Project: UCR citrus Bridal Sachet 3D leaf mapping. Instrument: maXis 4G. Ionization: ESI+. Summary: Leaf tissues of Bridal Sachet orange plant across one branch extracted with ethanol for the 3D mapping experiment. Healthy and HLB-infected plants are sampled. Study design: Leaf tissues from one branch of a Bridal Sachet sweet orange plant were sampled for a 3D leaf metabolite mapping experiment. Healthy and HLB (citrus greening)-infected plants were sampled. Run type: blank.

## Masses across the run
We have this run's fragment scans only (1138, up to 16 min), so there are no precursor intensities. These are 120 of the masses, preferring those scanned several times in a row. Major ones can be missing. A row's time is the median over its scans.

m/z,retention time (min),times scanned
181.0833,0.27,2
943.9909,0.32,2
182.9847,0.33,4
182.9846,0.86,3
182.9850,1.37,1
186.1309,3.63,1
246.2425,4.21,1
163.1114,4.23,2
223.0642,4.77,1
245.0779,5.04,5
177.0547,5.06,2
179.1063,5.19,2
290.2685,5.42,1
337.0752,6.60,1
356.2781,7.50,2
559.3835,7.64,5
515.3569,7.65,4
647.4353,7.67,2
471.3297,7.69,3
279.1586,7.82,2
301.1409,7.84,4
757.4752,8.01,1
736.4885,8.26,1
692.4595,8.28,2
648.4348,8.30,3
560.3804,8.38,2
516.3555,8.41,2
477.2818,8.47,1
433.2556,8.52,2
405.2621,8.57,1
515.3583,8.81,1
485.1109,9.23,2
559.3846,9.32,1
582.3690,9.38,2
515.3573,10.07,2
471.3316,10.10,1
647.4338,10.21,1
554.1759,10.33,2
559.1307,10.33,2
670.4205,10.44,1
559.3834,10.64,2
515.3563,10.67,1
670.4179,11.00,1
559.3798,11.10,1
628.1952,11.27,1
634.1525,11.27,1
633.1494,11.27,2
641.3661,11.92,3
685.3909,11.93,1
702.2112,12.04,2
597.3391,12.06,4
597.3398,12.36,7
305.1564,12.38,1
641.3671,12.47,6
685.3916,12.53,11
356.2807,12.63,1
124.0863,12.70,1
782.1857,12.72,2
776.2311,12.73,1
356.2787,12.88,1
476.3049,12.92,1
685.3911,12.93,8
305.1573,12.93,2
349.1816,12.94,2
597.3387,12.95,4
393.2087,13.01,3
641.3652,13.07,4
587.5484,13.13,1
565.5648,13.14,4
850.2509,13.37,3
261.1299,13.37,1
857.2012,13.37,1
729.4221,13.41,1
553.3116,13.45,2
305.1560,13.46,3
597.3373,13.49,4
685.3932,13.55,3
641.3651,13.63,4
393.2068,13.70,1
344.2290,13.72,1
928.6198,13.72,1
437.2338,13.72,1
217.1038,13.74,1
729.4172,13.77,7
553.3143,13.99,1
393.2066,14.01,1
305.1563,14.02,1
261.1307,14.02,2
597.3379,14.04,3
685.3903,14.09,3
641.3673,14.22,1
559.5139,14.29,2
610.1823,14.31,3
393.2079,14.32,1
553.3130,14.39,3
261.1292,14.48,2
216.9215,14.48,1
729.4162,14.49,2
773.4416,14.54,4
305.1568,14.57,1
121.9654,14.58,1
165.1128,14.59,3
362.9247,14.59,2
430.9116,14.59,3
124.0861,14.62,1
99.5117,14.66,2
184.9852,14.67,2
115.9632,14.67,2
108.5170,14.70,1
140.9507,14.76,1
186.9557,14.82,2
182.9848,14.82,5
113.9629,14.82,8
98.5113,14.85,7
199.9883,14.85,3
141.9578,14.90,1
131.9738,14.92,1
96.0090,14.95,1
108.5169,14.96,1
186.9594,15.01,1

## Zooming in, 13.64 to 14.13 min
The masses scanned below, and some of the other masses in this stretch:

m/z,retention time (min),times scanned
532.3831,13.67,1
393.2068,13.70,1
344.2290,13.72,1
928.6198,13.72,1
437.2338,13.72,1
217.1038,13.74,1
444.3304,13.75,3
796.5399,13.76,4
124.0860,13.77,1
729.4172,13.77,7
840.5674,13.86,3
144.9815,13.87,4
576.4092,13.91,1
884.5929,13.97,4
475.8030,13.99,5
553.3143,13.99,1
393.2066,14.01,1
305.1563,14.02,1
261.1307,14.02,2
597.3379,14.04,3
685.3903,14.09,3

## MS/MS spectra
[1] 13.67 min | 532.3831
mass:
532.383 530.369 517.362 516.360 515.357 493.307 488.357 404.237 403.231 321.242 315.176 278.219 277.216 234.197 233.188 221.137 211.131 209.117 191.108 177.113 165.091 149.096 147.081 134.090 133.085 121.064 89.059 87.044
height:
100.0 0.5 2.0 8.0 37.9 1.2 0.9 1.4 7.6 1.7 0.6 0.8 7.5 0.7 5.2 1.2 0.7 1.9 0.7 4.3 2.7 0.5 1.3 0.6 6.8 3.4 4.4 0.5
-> Likely CC(C)(C)CC(C)(C)c1ccc(OCCOCCOCCOCCOCCOCCOCCO)cc1 (C28H50O8, [M+NH4]+). Confidence 0.76. Class: Benzene and substituted derivatives.
Structure candidates for C28H50O8 [M+NH4]+, most likely first:
- CC(C)(C)CC(C)(C)c1ccc(OCCOCCOCCOCCOCCOCCOCCO)cc1 (76%)
- CCCCCC(C)(C)c1ccc(OCCOCCOCCOCCOCCOCCOCCO)cc1 (4%)
- something else (20%)
Peak assignments:
- 532.383 C28H54NO8+ (precursor)
- 515.357 C28H51O8+ loss of NH3
- 403.231 C20H35O8+ from *c1ccc(OCCOCCOCCOCCOCCOCCOCCO)cc1
- 277.216 C18H29O2+ from *CCOCCOc1ccc(C(C)(C)CC(C)(C)C)cc1
- 209.117 C12H17O3+
- 121.064 C8H9O+

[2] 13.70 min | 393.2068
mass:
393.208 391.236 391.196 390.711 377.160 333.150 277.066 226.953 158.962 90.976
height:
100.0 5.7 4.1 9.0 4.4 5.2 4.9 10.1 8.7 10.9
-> Composition C16H34NaO9+; not identified further. Another ion of the same compound would help confirm this.

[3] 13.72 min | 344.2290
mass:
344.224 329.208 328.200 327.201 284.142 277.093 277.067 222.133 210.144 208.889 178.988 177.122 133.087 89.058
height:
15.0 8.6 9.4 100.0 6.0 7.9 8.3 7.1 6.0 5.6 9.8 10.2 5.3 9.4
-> heptaethylene glycol, OCCOCCOCCOCCOCCOCCOCCO; C14H30O8, [M+NH4]+. No standard was run. Confidence 0.91. Class: Organooxygen compounds. A better scan would help confirm this.
Structure candidates for C14H30O8 [M+NH4]+, most likely first:
- heptaethylene glycol, OCCOCCOCCOCCOCCOCCOCCO (91%)
- something else (9%)
Peak assignments:
- 344.224 C14H34NO8+ (precursor)
- 327.201 C14H31O8+ loss of NH3
- 89.058 C4H9O2+ from *CCOCCO

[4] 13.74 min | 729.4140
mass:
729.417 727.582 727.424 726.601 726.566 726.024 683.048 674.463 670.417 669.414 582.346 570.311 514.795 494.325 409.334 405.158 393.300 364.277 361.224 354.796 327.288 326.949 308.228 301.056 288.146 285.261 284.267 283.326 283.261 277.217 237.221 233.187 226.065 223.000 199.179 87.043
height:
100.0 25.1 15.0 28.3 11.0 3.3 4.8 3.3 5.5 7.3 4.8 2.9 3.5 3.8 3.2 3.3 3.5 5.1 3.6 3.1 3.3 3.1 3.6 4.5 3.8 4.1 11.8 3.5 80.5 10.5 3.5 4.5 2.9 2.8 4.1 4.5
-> Composition C36H66KO12+; not identified further. Another ion of the same compound would help confirm this.

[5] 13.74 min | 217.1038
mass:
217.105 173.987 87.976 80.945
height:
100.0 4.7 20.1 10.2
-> Reads as inorganic or metal-containing ion. A better scan would help confirm this. Confidence 0.78.

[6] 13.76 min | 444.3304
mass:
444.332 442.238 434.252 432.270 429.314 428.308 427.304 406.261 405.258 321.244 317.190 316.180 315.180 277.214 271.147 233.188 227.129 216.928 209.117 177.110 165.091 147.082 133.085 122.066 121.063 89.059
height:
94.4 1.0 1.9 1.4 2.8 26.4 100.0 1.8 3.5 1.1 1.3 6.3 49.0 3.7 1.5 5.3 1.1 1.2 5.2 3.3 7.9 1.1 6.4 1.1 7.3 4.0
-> Likely CC(C)(C)CC(C)(C)c1ccc(OCCOCCOCCOCCOCCO)cc1 (C24H42O6, [M+NH4]+). Confidence 0.75. Class: Benzene and substituted derivatives.
Structure candidates for C24H42O6 [M+NH4]+, most likely first:
- CC(C)(C)CC(C)(C)c1ccc(OCCOCCOCCOCCOCCO)cc1 (75%)
- CCCCCC(C)(C)c1ccc(OCCOCCOCCOCCOCCO)cc1 (5%)
- something else (20%)
Peak assignments:
- 444.332 C24H46NO6+ (precursor)
- 427.304 C24H43O6+ loss of NH3
- 315.180 C16H27O6+ from *c1ccc(OCCOCCOCCOCCOCCO)cc1
- 209.117 C12H17O3+
- 121.063 C8H9O+

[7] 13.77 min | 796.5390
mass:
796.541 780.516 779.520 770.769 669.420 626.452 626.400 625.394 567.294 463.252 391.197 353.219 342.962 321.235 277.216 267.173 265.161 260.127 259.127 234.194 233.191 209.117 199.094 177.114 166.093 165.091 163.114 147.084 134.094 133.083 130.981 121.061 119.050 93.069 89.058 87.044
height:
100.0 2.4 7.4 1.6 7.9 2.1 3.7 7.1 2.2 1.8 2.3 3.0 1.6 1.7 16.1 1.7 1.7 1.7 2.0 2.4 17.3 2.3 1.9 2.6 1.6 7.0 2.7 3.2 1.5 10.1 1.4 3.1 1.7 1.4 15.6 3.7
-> Best ion formula, uncertain: C40H78NO14+. Confidence 0.56.
Structure candidates for C40H74O14 [M+NH4]+, most likely first:
- Triton X-100.13, CC(C)(C)CC(C)(C)c1ccc(OCCOCCOCCOCCOCCOCCOCCOCCOCCOCCOCCOCCOCCO)cc1 (35%)
- CCCCCCCCc1ccc(OCCOCCOCCOCCOCCOCCOCCOCCOCCOCCOCCOCCOCCO)cc1 (9%)
- something else (56%)
Peak assignments:
- 796.541 C40H78NO14+ (precursor)
- 779.520 C40H75O14+ loss of NH3
- 567.294 C26H47O13+
- 463.252 C22H39O10+
- 391.197 C18H31O9+
- 277.216 C18H29O2+
- 267.173 C19H23O+
- 265.161 C12H25O6+
- 260.127 C15H18NO3+
- 209.117 C12H17O3+
- 199.094 C10H15O4+
- 119.050 C8H7O+
- 93.069 C7H9+
- 89.058 C4H9O2+
- 87.044 C4H7O2+

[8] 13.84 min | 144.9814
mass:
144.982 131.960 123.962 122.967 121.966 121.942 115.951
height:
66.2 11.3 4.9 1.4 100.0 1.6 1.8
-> Reads as inorganic or metal-containing ion. Confidence 0.80.

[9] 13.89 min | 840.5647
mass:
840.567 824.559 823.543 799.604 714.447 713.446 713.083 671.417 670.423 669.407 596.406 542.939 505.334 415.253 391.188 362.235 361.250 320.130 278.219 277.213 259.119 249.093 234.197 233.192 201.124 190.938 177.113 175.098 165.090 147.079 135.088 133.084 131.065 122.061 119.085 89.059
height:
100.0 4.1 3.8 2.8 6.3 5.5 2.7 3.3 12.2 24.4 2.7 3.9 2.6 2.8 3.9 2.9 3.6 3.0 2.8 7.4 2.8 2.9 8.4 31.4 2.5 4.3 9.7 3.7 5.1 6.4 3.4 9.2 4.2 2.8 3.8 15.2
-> Composition C42H82NO15+; not identified further. A better scan would help confirm this. Confidence 0.91.
Peak assignments:
- 840.567 C42H82NO15+ (precursor)
- 823.543 C42H79O15+ loss of NH3
- 671.417 C32H63O14+
- 669.407 C32H61O14+
- 505.334 C26H49O9+
- 415.253 C18H39O10+
- 391.188 C25H27O4+
- 362.235 C21H32NO4+
- 361.250 C26H33O+
- 277.213 C18H29O2+
- 147.079 C10H11O+
- 133.084 C6H13O3+
- 119.085 C9H11+
- 89.059 C4H9O2+

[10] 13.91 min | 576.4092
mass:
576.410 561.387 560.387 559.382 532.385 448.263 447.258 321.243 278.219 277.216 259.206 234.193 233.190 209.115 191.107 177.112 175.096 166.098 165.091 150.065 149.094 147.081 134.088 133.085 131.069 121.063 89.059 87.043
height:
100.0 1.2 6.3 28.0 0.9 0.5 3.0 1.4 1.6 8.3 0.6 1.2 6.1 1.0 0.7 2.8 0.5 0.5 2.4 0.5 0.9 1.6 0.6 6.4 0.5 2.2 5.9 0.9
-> Likely Anapoe-X-114, CC(C)(C)CC(C)(C)c1ccc(OCCOCCOCCOCCOCCOCCOCCOCCO)cc1 (C30H54O9, [M+NH4]+). Confidence 0.75. Class: Benzene and substituted derivatives.
Structure candidates for C30H54O9 [M+NH4]+, most likely first:
- Anapoe-X-114, CC(C)(C)CC(C)(C)c1ccc(OCCOCCOCCOCCOCCOCCOCCOCCO)cc1 (75%)
- CCCCCCCCc1ccc(OCCOCCOCCOCCOCCOCCOCCOCCO)cc1 (4%)
- something else (21%)
Peak assignments:
- 576.410 C30H58NO9+ (precursor)
- 559.382 C30H55O9+ loss of NH3
- 447.258 C22H39O9+ from *c1ccc(OCCOCCOCCOCCOCCOCCOCCOCCO)cc1
- 277.216 C18H29O2+ from *CCOCCOc1ccc(C(C)(C)CC(C)(C)C)cc1
- 147.081 C10H11O+
- 133.085 C6H13O3+ from *CCOCCOCCO
- 121.063 C8H9O+
- 89.059 C4H9O2+ from *CCOCCO

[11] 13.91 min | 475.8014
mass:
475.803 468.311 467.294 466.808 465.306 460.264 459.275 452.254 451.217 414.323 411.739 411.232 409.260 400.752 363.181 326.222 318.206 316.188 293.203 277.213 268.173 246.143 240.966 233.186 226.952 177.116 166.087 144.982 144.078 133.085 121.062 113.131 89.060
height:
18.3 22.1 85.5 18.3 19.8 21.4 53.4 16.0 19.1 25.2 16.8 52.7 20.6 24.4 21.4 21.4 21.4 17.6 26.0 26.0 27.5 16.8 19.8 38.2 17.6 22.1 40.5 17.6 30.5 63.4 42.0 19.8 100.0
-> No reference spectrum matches. No confident formula. Small ions: 113.131 C8H17+, 89.060 C4H9O2+.

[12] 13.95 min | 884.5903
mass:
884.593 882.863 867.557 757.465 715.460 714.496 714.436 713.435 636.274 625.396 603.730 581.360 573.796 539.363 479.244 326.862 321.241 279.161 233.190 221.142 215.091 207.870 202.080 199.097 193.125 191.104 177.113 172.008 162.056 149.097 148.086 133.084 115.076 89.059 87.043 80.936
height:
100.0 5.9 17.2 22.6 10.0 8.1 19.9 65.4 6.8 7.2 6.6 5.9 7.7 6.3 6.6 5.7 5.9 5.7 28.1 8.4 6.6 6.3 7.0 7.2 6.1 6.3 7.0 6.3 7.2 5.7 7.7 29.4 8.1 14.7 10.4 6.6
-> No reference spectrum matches. No confident formula. Losses from the precursor: NH3 to 867.557. Small ions: 89.059 C4H9O2+, 87.043 C4H7O2+.

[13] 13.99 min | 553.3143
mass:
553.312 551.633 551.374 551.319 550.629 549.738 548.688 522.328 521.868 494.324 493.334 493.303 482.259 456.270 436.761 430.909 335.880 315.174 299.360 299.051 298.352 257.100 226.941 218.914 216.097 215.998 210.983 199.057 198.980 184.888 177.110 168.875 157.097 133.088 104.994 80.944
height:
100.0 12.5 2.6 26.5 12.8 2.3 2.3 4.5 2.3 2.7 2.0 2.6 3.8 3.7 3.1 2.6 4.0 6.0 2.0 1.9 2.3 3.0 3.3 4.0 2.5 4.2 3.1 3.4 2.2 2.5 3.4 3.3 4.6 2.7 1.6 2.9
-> Best ion formula, uncertain: C28H50KO8+. Another ion of the same compound would help confirm this.

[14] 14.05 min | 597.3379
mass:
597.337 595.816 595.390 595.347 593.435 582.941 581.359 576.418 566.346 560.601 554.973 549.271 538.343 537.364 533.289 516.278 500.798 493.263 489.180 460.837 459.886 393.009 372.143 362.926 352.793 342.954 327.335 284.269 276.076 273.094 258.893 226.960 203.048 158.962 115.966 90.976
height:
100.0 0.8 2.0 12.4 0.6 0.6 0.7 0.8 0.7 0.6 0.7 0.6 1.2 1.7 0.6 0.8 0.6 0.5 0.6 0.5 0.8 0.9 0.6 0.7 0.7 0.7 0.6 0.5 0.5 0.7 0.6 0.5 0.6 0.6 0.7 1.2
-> Composition C30H54KO9+; not identified further. Another ion of the same compound would help confirm this.

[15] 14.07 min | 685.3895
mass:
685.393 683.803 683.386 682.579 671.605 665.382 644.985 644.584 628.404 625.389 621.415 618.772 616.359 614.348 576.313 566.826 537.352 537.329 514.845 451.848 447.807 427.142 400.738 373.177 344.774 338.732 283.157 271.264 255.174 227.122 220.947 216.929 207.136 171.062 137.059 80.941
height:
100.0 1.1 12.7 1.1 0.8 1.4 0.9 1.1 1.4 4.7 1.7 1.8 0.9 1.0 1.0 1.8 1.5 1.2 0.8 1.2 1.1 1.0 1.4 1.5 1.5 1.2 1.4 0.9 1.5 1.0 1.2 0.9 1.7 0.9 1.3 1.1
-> Composition C34H62KO11+; not identified further. Another ion of the same compound would help confirm this.

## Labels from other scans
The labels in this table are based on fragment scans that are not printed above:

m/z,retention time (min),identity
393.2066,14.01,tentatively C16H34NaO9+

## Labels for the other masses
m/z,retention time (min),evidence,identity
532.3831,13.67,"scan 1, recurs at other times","likely CC(C)(C)CC(C)(C)c1ccc(OCCOCCOCCOCCOCCOCCOCCO)cc1, C28H50O8 [M+NH4]+, usually a lab contaminant (perhaps background, or a peak's tail)"
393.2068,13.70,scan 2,probably C16H34NaO9+
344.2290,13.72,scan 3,"likely heptaethylene glycol, C14H30O8 [M+NH4]+, usually a lab contaminant"
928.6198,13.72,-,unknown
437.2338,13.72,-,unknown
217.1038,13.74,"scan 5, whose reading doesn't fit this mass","probably a PEG-type polymer or detergent, in a series 44.026 Da apart in neutral mass"
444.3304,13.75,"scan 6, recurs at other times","likely CC(C)(C)CC(C)(C)c1ccc(OCCOCCOCCOCCOCCO)cc1, C24H42O6 [M+NH4]+, usually a lab contaminant (perhaps background, or a peak's tail)"
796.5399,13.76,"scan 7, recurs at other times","tentatively C40H78NO14+ (perhaps background, or a peak's tail)"
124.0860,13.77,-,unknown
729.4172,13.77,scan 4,"probably C36H66KO12+, in a PEG-type series, so probably a contaminant"
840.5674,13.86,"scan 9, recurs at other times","probably C42H82NO15+ (perhaps background, or a peak's tail)"
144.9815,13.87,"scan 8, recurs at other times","probably an inorganic or metal-containing ion (perhaps background, or a peak's tail)"
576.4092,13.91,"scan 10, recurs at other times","likely Anapoe-X-114, C30H54O9 [M+NH4]+, usually a lab contaminant (perhaps background, or a peak's tail)"
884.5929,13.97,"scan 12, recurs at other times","unknown (perhaps background, or a peak's tail)"
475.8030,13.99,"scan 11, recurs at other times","unknown (perhaps background, or a peak's tail)"
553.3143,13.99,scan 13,"tentatively C28H50KO8+, in a PEG-type series, so probably a contaminant"
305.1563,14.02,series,"probably a PEG-type polymer or detergent, in a series 44.026 Da apart in neutral mass"
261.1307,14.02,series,"probably a PEG-type polymer or detergent, in a series 44.026 Da apart in neutral mass"
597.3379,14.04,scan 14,"probably C30H54KO9+, in a PEG-type series, so probably a contaminant"
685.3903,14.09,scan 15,"probably C34H62KO11+, in a PEG-type series, so probably a contaminant"